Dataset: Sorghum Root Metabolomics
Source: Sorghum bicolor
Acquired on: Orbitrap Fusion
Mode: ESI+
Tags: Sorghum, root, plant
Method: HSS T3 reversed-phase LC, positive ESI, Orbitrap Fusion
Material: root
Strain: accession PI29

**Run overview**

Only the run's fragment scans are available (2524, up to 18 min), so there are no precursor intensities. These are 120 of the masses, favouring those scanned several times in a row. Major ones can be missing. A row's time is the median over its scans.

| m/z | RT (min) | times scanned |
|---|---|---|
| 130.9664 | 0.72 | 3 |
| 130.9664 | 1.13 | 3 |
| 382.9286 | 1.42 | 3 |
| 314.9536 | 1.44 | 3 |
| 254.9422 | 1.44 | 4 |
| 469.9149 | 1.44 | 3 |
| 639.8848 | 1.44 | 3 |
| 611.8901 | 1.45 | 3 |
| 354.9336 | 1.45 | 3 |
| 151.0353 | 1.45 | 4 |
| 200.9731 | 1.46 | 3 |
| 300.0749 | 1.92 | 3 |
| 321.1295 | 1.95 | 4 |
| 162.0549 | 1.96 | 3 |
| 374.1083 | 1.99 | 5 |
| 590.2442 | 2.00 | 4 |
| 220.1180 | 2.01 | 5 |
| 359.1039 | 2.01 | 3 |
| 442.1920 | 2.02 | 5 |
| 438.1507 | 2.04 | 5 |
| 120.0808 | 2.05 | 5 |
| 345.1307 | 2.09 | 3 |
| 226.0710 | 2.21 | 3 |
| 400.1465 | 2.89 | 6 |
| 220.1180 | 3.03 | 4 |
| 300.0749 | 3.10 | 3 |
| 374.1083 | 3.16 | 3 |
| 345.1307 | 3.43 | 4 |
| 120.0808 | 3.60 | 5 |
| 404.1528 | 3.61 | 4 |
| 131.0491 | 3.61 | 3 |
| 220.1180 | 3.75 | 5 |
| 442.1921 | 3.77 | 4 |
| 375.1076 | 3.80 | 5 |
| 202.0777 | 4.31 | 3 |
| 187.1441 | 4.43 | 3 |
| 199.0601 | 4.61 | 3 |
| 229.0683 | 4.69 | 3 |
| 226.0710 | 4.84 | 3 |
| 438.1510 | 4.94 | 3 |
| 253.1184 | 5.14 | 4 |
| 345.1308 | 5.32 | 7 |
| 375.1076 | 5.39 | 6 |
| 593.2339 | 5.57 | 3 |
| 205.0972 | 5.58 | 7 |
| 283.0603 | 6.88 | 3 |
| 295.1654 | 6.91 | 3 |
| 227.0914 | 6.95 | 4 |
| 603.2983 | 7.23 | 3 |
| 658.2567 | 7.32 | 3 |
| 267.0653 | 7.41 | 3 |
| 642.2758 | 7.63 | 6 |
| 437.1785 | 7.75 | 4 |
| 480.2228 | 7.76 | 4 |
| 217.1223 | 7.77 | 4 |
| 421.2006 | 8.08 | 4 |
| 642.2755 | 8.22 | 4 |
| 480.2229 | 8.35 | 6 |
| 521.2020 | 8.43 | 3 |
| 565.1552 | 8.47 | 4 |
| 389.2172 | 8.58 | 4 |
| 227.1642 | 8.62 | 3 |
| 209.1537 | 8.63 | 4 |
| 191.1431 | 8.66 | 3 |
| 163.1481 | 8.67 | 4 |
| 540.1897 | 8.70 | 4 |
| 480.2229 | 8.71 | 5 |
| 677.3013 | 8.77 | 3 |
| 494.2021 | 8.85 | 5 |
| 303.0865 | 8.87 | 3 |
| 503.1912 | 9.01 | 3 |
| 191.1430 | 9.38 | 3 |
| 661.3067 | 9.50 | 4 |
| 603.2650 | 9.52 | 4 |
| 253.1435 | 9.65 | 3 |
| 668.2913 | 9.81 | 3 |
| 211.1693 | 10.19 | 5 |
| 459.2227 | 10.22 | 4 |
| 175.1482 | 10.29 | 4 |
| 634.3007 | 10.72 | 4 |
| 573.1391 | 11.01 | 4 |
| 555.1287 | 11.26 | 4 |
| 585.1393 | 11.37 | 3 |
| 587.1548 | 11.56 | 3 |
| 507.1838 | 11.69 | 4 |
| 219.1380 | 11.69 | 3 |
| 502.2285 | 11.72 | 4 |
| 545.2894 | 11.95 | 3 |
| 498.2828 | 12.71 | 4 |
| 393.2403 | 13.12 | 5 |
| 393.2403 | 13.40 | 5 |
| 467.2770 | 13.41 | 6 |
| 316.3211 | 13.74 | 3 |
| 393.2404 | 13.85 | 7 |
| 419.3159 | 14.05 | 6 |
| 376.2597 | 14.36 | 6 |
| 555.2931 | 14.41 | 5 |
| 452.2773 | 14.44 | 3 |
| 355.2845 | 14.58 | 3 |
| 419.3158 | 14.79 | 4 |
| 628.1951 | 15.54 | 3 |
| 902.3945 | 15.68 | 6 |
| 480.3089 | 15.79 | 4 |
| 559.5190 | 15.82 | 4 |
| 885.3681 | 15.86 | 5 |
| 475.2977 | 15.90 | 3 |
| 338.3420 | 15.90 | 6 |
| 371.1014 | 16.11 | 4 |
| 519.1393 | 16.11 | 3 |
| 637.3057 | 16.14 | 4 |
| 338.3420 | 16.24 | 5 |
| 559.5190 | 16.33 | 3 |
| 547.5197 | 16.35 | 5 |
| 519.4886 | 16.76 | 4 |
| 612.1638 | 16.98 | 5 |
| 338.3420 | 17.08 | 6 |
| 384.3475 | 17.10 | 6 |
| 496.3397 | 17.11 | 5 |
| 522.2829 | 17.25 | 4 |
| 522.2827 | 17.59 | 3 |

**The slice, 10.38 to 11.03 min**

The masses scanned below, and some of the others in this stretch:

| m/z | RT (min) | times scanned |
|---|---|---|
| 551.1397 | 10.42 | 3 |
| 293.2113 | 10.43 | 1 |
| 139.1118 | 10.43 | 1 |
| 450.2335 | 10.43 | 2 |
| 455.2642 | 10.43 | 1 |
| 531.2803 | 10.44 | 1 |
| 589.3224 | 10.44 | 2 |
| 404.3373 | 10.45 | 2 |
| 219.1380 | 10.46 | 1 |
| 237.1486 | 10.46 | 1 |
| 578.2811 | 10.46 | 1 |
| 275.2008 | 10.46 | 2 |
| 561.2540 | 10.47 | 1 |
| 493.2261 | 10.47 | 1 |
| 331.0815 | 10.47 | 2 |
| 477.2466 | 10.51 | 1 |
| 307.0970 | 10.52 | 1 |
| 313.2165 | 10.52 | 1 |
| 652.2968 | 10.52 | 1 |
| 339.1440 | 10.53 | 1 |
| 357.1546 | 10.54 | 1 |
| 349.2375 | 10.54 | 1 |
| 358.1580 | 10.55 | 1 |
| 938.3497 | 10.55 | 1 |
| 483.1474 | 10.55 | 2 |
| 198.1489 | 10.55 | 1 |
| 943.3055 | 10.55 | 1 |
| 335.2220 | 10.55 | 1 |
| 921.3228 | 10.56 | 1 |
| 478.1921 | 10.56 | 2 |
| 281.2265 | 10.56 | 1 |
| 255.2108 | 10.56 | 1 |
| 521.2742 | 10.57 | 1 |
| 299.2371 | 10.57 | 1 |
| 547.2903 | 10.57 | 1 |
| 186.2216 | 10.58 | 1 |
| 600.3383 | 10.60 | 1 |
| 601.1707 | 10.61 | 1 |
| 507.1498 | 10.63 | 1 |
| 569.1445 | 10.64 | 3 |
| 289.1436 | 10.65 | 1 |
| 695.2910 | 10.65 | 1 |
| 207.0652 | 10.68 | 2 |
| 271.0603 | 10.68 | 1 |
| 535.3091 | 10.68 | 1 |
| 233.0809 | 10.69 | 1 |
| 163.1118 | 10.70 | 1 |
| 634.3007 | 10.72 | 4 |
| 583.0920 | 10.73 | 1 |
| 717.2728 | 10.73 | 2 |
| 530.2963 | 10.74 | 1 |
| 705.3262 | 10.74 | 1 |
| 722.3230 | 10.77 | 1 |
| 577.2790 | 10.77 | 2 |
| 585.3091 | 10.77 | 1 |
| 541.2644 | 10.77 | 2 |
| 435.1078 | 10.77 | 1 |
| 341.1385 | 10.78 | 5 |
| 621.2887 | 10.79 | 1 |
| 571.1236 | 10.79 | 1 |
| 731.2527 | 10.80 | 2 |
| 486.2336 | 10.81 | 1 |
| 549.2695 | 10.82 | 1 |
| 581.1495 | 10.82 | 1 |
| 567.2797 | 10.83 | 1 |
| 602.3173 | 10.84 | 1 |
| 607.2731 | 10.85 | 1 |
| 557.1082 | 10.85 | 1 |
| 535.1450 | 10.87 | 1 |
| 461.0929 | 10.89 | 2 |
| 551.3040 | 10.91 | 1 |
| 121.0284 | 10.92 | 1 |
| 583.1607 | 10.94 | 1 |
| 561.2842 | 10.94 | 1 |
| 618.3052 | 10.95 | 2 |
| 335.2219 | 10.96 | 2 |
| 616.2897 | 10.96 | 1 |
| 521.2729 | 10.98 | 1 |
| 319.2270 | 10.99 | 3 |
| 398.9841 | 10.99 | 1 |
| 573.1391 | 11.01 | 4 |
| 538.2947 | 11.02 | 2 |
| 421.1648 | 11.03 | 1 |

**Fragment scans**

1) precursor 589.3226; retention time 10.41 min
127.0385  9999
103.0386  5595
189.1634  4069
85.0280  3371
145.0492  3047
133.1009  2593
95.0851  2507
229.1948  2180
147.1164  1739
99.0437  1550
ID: Composition C29H49O12+; not identified further. (p = 0.97).
Assigned peaks:
- 85.0280: C4H5O2+
- 95.0851: C7H11+
- 99.0437: C5H7O2+
- 103.0386: C4H7O3+
- 127.0385: C6H7O3+
- 133.1009: C10H13+
- 145.0492: C6H9O4+
- 147.1164: C11H15+
- 189.1634: C14H21+
- 229.1948: C17H25+

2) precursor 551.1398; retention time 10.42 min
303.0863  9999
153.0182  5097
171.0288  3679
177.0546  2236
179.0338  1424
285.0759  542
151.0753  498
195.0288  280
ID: Likely formula C25H26O14 ([M+H]+, ion C25H27O14+). (p = 0.99). Class: Flavonoids.
Assigned peaks:
- 151.0753: C9H11O2+
- 153.0182: C7H5O4+
- 171.0288: C7H7O5+
- 177.0546: C10H9O3+
- 179.0338: C9H7O4+
Possible structures for C25H26O14 [M+H]+ (probability):
- COc1ccc(C2CC(=O)c3c(O)cc(OC4OC(COC(=O)CC(=O)O)C(O)C(O)C4O)cc3O2)cc1O (in silico), p=0.19
- other, p=0.81

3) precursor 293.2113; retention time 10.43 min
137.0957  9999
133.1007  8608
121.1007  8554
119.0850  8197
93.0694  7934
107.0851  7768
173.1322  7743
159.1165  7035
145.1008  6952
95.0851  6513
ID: Composition C18H29O3+; not identified further. (p = 1.00).
Assigned peaks:
- 93.0694: C7H9+
- 95.0851: C7H11+
- 107.0851: C8H11+
- 119.0850: C9H11+
- 121.1007: C9H13+
- 133.1007: C10H13+
- 137.0957: C9H13O+
- 145.1008: C11H13+
- 159.1165: C12H15+
- 173.1322: C13H17+

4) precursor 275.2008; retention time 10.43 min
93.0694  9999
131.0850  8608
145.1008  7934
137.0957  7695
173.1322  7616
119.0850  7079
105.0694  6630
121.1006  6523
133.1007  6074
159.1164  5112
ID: Composition C18H27O2+; not identified further. (p = 1.00).
Assigned peaks:
- 93.0694: C7H9+
- 105.0694: C8H9+
- 119.0850: C9H11+
- 121.1006: C9H13+
- 131.0850: C10H11+
- 133.1007: C10H13+
- 137.0957: C9H13O+
- 145.1008: C11H13+
- 159.1164: C12H15+
- 173.1322: C13H17+

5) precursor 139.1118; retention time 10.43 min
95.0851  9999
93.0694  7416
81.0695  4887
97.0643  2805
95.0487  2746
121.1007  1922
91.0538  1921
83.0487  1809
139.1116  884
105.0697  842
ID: Composition C9H15O+; not identified further. (p = 1.00).
Assigned peaks:
- 81.0695: C6H9+
- 83.0487: C5H7O+
- 91.0538: C7H7+
- 93.0694: C7H9+
- 95.0487: C6H7O+
- 95.0851: C7H11+
- 97.0643: C6H9O+
- 105.0697: C8H9+
- 121.1007: C9H13+
- 139.1116: precursor

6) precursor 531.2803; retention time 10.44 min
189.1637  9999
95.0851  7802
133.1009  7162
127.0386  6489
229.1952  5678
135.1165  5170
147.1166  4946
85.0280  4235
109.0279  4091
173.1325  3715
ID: Composition C26H43O11+; not identified further. (p = 0.92).
Assigned peaks:
- 85.0280: C4H5O2+
- 95.0851: C7H11+
- 109.0279: C6H5O2+
- 127.0386: C6H7O3+
- 133.1009: C10H13+
- 135.1165: C10H15+
- 147.1166: C11H15+
- 173.1325: C13H17+
- 189.1637: C14H21+
- 229.1952: C17H25+

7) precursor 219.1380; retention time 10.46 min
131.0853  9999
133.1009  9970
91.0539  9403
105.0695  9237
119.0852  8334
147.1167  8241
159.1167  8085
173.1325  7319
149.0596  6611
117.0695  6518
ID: Composition C14H19O2+; not identified further. (p = 1.00).
Assigned peaks:
- 91.0539: C7H7+
- 105.0695: C8H9+
- 117.0695: C9H9+
- 119.0852: C9H11+
- 131.0853: C10H11+
- 133.1009: C10H13+
- 147.1167: C11H15+
- 149.0596: C9H9O2+
- 159.1167: C12H15+
- 173.1325: C13H17+

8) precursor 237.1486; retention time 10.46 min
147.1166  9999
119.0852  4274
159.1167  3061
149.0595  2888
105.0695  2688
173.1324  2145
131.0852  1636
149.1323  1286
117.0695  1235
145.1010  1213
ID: Composition C14H21O3+; not identified further. (p = 1.00).
Assigned peaks:
- 105.0695: C8H9+
- 117.0695: C9H9+
- 119.0852: C9H11+
- 131.0852: C10H11+
- 145.1010: C11H13+
- 147.1166: C11H15+
- 149.0595: C9H9O2+
- 149.1323: C11H17+
- 159.1167: C12H15+
- 173.1324: C13H17+

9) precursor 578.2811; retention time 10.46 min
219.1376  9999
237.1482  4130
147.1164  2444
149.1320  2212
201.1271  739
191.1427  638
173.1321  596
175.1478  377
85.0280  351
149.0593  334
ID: Likely formula C26H40O13 ([M+NH4]+, ion C26H44NO13+). (p = 0.99).
Assigned peaks:
- 147.1164: C11H15+
- 149.1320: C11H17+
- 173.1321: C13H17+
- 191.1427: C13H19O+
- 201.1271: C14H17O+
- 219.1376: C14H19O2+
- 237.1482: C14H21O3+

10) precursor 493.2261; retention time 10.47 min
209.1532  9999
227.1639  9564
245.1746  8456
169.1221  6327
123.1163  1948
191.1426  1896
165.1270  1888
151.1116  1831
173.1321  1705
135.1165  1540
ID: Composition C22H37O12+; not identified further. (p = 0.96).
Assigned peaks:
- 123.1163: C9H15+
- 135.1165: C10H15+
- 151.1116: C10H15O+
- 165.1270: C11H17O+
- 169.1221: C10H17O2+
- 173.1321: C13H17+
- 191.1426: C13H19O+
- 209.1532: C13H21O2+
- 227.1639: C13H23O3+
- 245.1746: C13H25O4+

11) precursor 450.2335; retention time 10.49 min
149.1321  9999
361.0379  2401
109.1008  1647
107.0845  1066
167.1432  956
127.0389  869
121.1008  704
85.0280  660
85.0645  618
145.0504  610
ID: Likely formula C20H32O10 ([M+NH4]+, ion C20H36NO10+). (p = 0.95).
Assigned peaks:
- 85.0280: C4H5O2+
- 85.0645: C5H9O+
- 107.0845: C8H11+
- 109.1008: C8H13+
- 121.1008: C9H13+
- 127.0389: C6H7O3+
- 149.1321: C11H17+
- 167.1432: C11H19O+

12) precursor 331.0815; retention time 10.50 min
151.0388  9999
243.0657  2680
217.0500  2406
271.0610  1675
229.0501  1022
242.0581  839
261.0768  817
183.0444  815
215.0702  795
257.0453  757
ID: Composition C17H15O7+; not identified further. A better scan would help confirm this. (p = 0.96).
Assigned peaks:
- 151.0388: C8H7O3+
- 215.0702: C13H11O3+

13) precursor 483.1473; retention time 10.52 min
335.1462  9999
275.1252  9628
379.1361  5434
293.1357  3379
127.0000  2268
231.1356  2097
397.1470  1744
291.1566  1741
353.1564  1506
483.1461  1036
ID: Likely formula C20H28O12 ([M+Na]+, ion C20H28NaO12+). (p = 0.98).
Assigned peaks:
- 127.0000: C3H4NaO4+
- 231.1356: C13H20NaO2+
- 275.1252: C14H20NaO4+
- 291.1566: C15H24NaO4+
- 293.1357: C14H22NaO5+
- 335.1462: C16H24NaO6+
- 353.1564: C16H26NaO7+
- 379.1361: C17H24NaO8+
- 397.1470: C19H25O9+
- 483.1461: precursor

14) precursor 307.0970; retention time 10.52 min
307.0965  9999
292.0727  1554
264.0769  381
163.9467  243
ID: Best ion formula, uncertain: C19H15O4+. (p = 0.68).
Assigned peaks:
- 264.0769: C17H12O3+•
- 292.0727: C18H12O4+•
- 307.0965: precursor

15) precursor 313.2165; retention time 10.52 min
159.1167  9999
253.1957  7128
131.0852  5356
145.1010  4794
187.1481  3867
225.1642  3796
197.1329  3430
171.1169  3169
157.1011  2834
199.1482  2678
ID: Composition C21H29O2+; not identified further. (p = 1.00).
Assigned peaks:
- 131.0852: C10H11+
- 145.1010: C11H13+
- 157.1011: C12H13+
- 159.1167: C12H15+
- 171.1169: C13H15+
- 187.1481: C14H19+
- 199.1482: C15H19+

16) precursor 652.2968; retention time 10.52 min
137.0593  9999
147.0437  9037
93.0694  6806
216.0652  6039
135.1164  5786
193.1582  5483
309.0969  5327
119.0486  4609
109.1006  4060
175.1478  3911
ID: Composition C32H46NO13+; not identified further. (p = 0.92).
Assigned peaks:
- 93.0694: C7H9+
- 109.1006: C8H13+
- 119.0486: C8H7O+
- 135.1164: C10H15+
- 137.0593: C8H9O2+
- 147.0437: C9H7O2+
- 175.1478: C13H19+
- 193.1582: C13H21O+
- 216.0652: C12H10NO3+

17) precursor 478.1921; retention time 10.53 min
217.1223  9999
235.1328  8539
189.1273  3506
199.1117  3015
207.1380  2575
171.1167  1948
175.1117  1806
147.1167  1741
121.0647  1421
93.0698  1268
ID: Appears at about the same time as scan 13, and the two masses fit one molecule, C20H28O12, as [M+Na]+ there and [M+NH4]+ here. The ion is then C20H32NO12+.
Assigned peaks:
- 93.0698: C7H9+
- 121.0647: C8H9O+
- 147.1167: C11H15+
- 171.1167: C13H15+
- 175.1117: C12H15O+
- 189.1273: C13H17O+
- 199.1117: C14H15O+
- 207.1380: C13H19O2+
- 217.1223: C14H17O2+
- 235.1328: C14H19O3+

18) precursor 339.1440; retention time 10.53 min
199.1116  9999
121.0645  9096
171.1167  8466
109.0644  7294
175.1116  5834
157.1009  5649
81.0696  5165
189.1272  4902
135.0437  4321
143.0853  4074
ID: The ion is best explained as C17H23O7+.
Assigned peaks:
- 81.0696: C6H9+
- 109.0644: C7H9O+
- 121.0645: C8H9O+
- 135.0437: C8H7O2+
- 143.0853: C11H11+
- 157.1009: C12H13+
- 171.1167: C13H15+
- 175.1116: C12H15O+
- 189.1272: C13H17O+
- 199.1116: C14H15O+

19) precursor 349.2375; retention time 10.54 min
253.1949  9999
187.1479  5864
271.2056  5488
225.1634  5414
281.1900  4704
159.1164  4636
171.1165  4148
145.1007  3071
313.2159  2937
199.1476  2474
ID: Composition C21H33O4+; not identified further. (p = 1.00).
Assigned peaks:
- 145.1007: C11H13+
- 159.1164: C12H15+
- 171.1165: C13H15+
- 187.1479: C14H19+
- 199.1476: C15H19+
- 253.1949: C19H25+
- 271.2056: C19H27O+
- 281.1900: C20H25O+
- 313.2159: C21H29O2+

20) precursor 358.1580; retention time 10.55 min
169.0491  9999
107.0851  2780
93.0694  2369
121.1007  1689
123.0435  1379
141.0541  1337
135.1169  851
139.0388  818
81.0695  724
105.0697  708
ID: Likely formula C17H24O8 ([M+H]+, ion C17H25O8+). What was isolated is the M+1 isotope of that ion. (p = 0.73)

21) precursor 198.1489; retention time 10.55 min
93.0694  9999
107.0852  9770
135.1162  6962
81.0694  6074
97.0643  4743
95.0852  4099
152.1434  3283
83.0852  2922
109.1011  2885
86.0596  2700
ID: Composition C11H20NO2+; not identified further. (p = 1.00).
Assigned peaks:
- 81.0694: C6H9+
- 83.0852: C6H11+
- 86.0596: C4H8NO+
- 93.0694: C7H9+
- 95.0852: C7H11+
- 97.0643: C6H9O+
- 107.0852: C8H11+
- 109.1011: C8H13+
- 135.1162: C10H15+
- 152.1434: C10H18N+

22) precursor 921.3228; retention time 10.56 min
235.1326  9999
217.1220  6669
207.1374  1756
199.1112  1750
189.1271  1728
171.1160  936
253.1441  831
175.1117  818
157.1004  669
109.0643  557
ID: Best ion formula, uncertain: C40H57O24+. This ion alone may not settle the call. (p = 0.69).
Assigned peaks:
- 109.0643: C7H9O+
- 157.1004: C12H13+
- 171.1160: C13H15+
- 175.1117: C12H15O+
- 189.1271: C13H17O+
- 199.1112: C14H15O+
- 207.1374: C13H19O2+
- 217.1220: C14H17O2+
- 235.1326: C14H19O3+

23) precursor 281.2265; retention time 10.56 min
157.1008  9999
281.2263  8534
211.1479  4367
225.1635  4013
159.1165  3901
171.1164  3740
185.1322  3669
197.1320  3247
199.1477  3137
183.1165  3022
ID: Composition C21H29+; not identified further. (p = 1.00).
Assigned peaks:
- 157.1008: C12H13+
- 159.1165: C12H15+
- 171.1164: C13H15+
- 183.1165: C14H15+
- 185.1322: C14H17+
- 197.1320: C15H17+
- 199.1477: C15H19+
- 211.1479: C16H19+
- 225.1635: C17H21+
- 281.2263: precursor

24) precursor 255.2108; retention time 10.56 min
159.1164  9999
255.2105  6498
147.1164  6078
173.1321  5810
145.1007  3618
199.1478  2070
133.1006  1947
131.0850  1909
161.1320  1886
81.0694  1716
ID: Composition C19H27+; not identified further. (p = 1.00). Class: Steroids and steroid derivatives.
Assigned peaks:
- 81.0694: C6H9+
- 131.0850: C10H11+
- 133.1006: C10H13+
- 145.1007: C11H13+
- 147.1164: C11H15+
- 159.1164: C12H15+
- 161.1320: C12H17+
- 173.1321: C13H17+
- 199.1478: C15H19+
- 255.2105: precursor

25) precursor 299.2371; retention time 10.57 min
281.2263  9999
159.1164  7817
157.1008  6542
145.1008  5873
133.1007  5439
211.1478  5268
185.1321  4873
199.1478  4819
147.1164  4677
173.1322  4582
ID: Composition C21H31O+; not identified further. (p = 1.00). Class: Steroids and steroid derivatives.
Assigned peaks:
- 133.1007: C10H13+
- 145.1008: C11H13+
- 147.1164: C11H15+
- 157.1008: C12H13+
- 159.1164: C12H15+
- 173.1322: C13H17+
- 185.1321: C14H17+
- 199.1478: C15H19+
- 211.1478: C16H19+
- 281.2263: C21H29+

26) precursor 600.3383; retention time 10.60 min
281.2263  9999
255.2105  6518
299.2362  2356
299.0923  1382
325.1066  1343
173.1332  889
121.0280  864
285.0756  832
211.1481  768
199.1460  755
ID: Likely formula C30H46O11 ([M+NH4]+, ion C30H50NO11+). (p = 0.93). Class: Steroids and steroid derivatives.
Assigned peaks:
- 121.0280: C7H5O2+
- 211.1481: C16H19+
- 255.2105: C19H27+
- 281.2263: C21H29+
- 285.0756: C16H13O5+
- 299.0923: C20H13NO2+•
- 299.2362: C21H31O+
- 325.1066: C19H17O5+

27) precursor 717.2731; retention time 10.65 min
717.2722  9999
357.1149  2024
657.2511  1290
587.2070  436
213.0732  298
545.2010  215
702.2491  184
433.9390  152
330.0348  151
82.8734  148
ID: Likely formula C34H46O15 ([M+Na]+, ion C34H46NaO15+). (p = 0.95).
Assigned peaks:
- 213.0732: C8H14NaO5+
- 357.1149: C14H22NaO9+
- 545.2010: C28H33O11+
- 587.2070: C28H36NaO12+
- 717.2722: precursor

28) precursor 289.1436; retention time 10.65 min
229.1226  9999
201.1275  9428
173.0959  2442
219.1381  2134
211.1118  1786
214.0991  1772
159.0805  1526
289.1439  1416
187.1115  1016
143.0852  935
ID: Composition C17H21O4+; not identified further. (p = 1.00).
Assigned peaks:
- 143.0852: C11H11+
- 159.0805: C11H11O+
- 173.0959: C12H13O+
- 187.1115: C13H15O+
- 201.1275: C14H17O+
- 211.1118: C15H15O+
- 219.1381: C14H19O2+
- 289.1439: precursor

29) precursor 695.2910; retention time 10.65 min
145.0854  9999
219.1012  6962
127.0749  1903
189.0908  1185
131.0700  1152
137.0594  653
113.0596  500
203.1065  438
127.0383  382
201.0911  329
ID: Comes out with scan 27, and together they fit one molecule, C34H46O15, as [M+Na]+ there and [M+H]+ here. So this ion is probably C34H47O15+.
Assigned peaks:
- 113.0596: C6H9O2+
- 127.0749: C7H11O2+
- 131.0700: C6H11O3+
- 137.0594: C8H9O2+
- 145.0854: C7H13O3+
- 189.0908: C12H13O2+
- 203.1065: C13H15O2+
- 219.1012: C13H15O3+

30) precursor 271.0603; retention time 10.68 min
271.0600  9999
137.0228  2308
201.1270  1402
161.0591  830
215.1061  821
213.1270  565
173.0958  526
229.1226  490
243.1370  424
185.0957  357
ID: Composition C15H11O5+; not identified further.

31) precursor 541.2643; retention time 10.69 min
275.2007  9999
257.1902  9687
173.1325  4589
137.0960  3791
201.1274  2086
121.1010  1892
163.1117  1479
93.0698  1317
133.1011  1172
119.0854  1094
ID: Composition C27H41O11+; not identified further.

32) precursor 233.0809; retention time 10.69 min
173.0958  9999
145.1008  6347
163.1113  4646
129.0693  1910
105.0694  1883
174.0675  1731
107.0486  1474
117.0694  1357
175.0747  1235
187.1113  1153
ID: Composition C13H13O4+; not identified further. (p = 0.98).
Assigned peaks:
- 105.0694: C8H9+
- 107.0486: C7H7O+
- 117.0694: C9H9+
- 129.0693: C10H9+
- 145.1008: C11H13+
- 174.0675: C11H10O2+•
- 175.0747: C11H11O2+

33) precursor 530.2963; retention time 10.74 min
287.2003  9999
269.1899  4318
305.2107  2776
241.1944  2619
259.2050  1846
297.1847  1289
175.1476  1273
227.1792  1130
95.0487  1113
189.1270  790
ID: Likely formula C26H40O10 ([M+NH4]+, ion C26H44NO10+). (p = 0.95).
Assigned peaks:
- 95.0487: C6H7O+
- 175.1476: C13H19+
- 189.1270: C13H17O+
- 227.1792: C17H23+
- 241.1944: C18H25+
- 259.2050: C18H27O+
- 269.1899: C19H25O+
- 287.2003: C19H27O2+
- 305.2107: C19H29O3+

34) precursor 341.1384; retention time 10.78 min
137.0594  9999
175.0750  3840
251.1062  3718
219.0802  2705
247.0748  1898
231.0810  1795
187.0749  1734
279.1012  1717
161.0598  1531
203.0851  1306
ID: Composition C20H21O5+; not identified further. (p = 1.00).
Assigned peaks:
- 137.0594: C8H9O2+
- 161.0598: C10H9O2+
- 175.0750: C11H11O2+
- 187.0749: C12H11O2+
- 203.0851: C16H11+
- 219.0802: C16H11O+
- 247.0748: C17H11O2+
- 251.1062: C17H15O2+
- 279.1012: C18H15O3+

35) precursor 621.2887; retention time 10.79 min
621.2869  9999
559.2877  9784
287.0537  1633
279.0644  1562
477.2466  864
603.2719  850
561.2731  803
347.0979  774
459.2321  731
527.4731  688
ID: Best ion formula, uncertain: C30H46NaO12+.

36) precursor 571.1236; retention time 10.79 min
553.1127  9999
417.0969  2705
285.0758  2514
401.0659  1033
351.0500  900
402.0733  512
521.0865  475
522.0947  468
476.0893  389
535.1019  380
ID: Likely formula C31H22O11 ([M+H]+, ion C31H23O11+).

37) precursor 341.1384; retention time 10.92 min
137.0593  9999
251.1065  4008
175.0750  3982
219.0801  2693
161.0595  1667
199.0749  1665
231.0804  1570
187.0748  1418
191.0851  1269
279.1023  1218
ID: Composition C20H21O5+; not identified further. (p = 1.00).
Assigned peaks:
- 137.0593: C8H9O2+
- 161.0595: C10H9O2+
- 175.0750: C11H11O2+
- 187.0748: C12H11O2+
- 191.0851: C15H11+
- 199.0749: C13H11O2+
- 219.0801: C16H11O+
- 231.0804: C17H11O+
- 251.1065: C17H15O2+
Possible structures for C20H22O6 [M+H-H2O]+ (probability):
- Dehydrodiconiferyl alcohol, COc1cc(C2Oc3c(OC)cc(C=CCO)cc3C2CO)ccc1O, p=0.09
- COc1cc(C2Oc3cc(C=CCO)cc(OC)c3C2CO)ccc1O, p=0.03
- other, p=0.88

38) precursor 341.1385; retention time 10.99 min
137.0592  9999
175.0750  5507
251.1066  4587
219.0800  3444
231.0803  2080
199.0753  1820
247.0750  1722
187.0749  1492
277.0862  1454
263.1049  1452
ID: Composition C20H21O5+; not identified further. (p = 1.00).
Assigned peaks:
- 137.0592: C8H9O2+
- 175.0750: C11H11O2+
- 187.0749: C12H11O2+
- 199.0753: C13H11O2+
- 219.0800: C16H11O+
- 231.0803: C17H11O+
- 247.0750: C17H11O2+
- 251.1066: C17H15O2+
- 263.1049: C18H15O2+
Possible structures for C20H22O6 [M+H-H2O]+ (probability):
- Dehydrodiconiferyl alcohol, COc1cc(C2Oc3c(OC)cc(C=CCO)cc3C2CO)ccc1O, p=0.09
- COc1cc(C2Oc3cc(C=CCO)cc(OC)c3C2CO)ccc1O, p=0.03
- other, p=0.88

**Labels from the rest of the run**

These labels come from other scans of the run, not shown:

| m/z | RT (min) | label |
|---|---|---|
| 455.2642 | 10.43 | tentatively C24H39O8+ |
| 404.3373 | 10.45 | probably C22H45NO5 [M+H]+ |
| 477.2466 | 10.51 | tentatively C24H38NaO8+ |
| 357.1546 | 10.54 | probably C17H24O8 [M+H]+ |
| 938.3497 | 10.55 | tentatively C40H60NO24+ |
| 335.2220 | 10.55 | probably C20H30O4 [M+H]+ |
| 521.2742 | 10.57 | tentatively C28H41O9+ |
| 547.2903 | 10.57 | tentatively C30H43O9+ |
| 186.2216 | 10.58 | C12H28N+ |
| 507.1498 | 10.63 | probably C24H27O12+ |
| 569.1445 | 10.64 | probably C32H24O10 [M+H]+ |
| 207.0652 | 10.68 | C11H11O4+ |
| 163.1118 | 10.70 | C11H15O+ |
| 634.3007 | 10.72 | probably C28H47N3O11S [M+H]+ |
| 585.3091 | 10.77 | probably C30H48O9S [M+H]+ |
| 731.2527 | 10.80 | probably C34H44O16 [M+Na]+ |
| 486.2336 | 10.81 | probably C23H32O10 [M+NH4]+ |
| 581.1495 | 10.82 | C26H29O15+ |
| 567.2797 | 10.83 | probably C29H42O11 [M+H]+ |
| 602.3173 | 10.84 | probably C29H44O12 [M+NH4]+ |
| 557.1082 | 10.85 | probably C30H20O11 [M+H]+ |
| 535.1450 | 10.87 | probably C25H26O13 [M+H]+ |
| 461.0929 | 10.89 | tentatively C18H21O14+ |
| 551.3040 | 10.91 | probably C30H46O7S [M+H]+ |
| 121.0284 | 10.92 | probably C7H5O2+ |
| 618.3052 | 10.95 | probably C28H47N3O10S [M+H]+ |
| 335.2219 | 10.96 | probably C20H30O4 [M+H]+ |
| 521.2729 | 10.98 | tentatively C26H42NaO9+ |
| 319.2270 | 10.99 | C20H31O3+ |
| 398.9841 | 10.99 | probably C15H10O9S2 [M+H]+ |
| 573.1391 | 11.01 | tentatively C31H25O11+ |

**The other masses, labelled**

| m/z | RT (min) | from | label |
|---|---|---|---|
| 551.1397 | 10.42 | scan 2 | probably C25H26O14 [M+H]+ |
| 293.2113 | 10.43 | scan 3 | C18H29O3+ |
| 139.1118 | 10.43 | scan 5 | C9H15O+ |
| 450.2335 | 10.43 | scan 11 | probably C20H32O10 [M+NH4]+ |
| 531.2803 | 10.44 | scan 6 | C26H43O11+ |
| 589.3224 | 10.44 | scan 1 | C29H49O12+ |
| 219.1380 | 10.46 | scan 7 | C14H19O2+ |
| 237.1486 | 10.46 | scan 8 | C14H21O3+ |
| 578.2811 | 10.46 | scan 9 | probably C26H40O13 [M+NH4]+ |
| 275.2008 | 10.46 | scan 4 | C18H27O2+ |
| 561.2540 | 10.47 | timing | probably [M+H]+ of the molecule that gives 578.2811 (C26H40O13) |
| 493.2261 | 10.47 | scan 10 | C22H37O12+ |
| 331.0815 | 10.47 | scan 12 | probably C17H15O7+ |
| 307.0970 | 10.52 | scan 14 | tentatively C19H15O4+ |
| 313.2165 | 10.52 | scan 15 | C21H29O2+ |
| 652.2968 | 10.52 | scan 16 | C32H46NO13+ |
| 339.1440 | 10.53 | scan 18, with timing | probably [M+H-H2O]+ of the molecule that gives 357.1546 (C17H24O8) |
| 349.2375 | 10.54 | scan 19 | C21H33O4+ |
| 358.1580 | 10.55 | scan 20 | perhaps an isotope peak of C17H25O8+ |
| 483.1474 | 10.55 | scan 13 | probably C20H28O12 [M+Na]+ |
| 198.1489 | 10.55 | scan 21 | C11H20NO2+ |
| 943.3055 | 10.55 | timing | probably [2M+Na]+ of the molecule that gives 483.1474 (C20H28O12) |
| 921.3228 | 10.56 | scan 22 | tentatively C40H57O24+ |
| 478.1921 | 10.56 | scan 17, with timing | probably [M+NH4]+ of the molecule that gives 483.1474 (C20H28O12) |
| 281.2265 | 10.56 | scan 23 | C21H29+ |
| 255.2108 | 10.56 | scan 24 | C19H27+ |
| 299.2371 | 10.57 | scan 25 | C21H31O+ |
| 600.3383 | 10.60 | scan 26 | probably C30H46O11 [M+NH4]+ |
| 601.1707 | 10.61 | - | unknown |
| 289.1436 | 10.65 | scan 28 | C17H21O4+ |
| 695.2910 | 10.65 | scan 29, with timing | probably [M+H]+ of the molecule that gives 717.2728 (C34H46O15) |
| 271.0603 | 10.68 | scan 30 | probably C15H11O5+ |
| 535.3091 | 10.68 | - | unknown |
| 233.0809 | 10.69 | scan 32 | C13H13O4+ |
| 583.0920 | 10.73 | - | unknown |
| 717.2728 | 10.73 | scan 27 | probably C34H46O15 [M+Na]+ |
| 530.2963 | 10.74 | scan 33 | probably C26H40O10 [M+NH4]+ |
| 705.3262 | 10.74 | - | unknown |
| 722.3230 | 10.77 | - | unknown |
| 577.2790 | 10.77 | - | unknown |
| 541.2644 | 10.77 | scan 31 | probably C27H41O11+ |
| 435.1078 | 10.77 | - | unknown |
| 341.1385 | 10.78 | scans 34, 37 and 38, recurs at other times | C20H21O5+ (perhaps background, or a peak's tail) |
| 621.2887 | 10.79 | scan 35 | tentatively C30H46NaO12+ |
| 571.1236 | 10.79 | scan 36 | probably C31H22O11 [M+H]+ |
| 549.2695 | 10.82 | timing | probably [M+H-H2O]+ of the molecule that gives 567.2797 (C29H42O11) |
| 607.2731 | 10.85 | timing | probably [M+Na]+ of the molecule that gives 602.3173 (C29H44O12) |
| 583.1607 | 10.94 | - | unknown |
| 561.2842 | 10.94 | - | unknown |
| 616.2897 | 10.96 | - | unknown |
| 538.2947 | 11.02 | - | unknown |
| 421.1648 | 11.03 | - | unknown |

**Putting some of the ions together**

- At 10.46 min, 2 masses probably come from one molecule, C26H40O13: 578.2811 [M+NH4]+ and 561.2540 [M+H]+.
- At 10.54 min, 2 masses probably come from one molecule, C17H24O8: 357.1546 [M+H]+ and 339.1440 [M+H-H2O]+.
- At 10.55 min, 3 masses probably come from one molecule, C20H28O12: 483.1474 [M+Na]+, 478.1921 [M+NH4]+ and 943.3055 [2M+Na]+.
- At 10.73 min, 2 masses probably come from one molecule, C34H46O15: 717.2728 [M+Na]+ and 695.2910 [M+H]+.
- At 10.83 min, 2 masses probably come from one molecule, C29H42O11: 567.2797 [M+H]+ and 549.2695 [M+H-H2O]+.
- At 10.84 min, 2 masses probably come from one molecule, C29H44O12: 602.3173 [M+NH4]+ and 607.2731 [M+Na]+.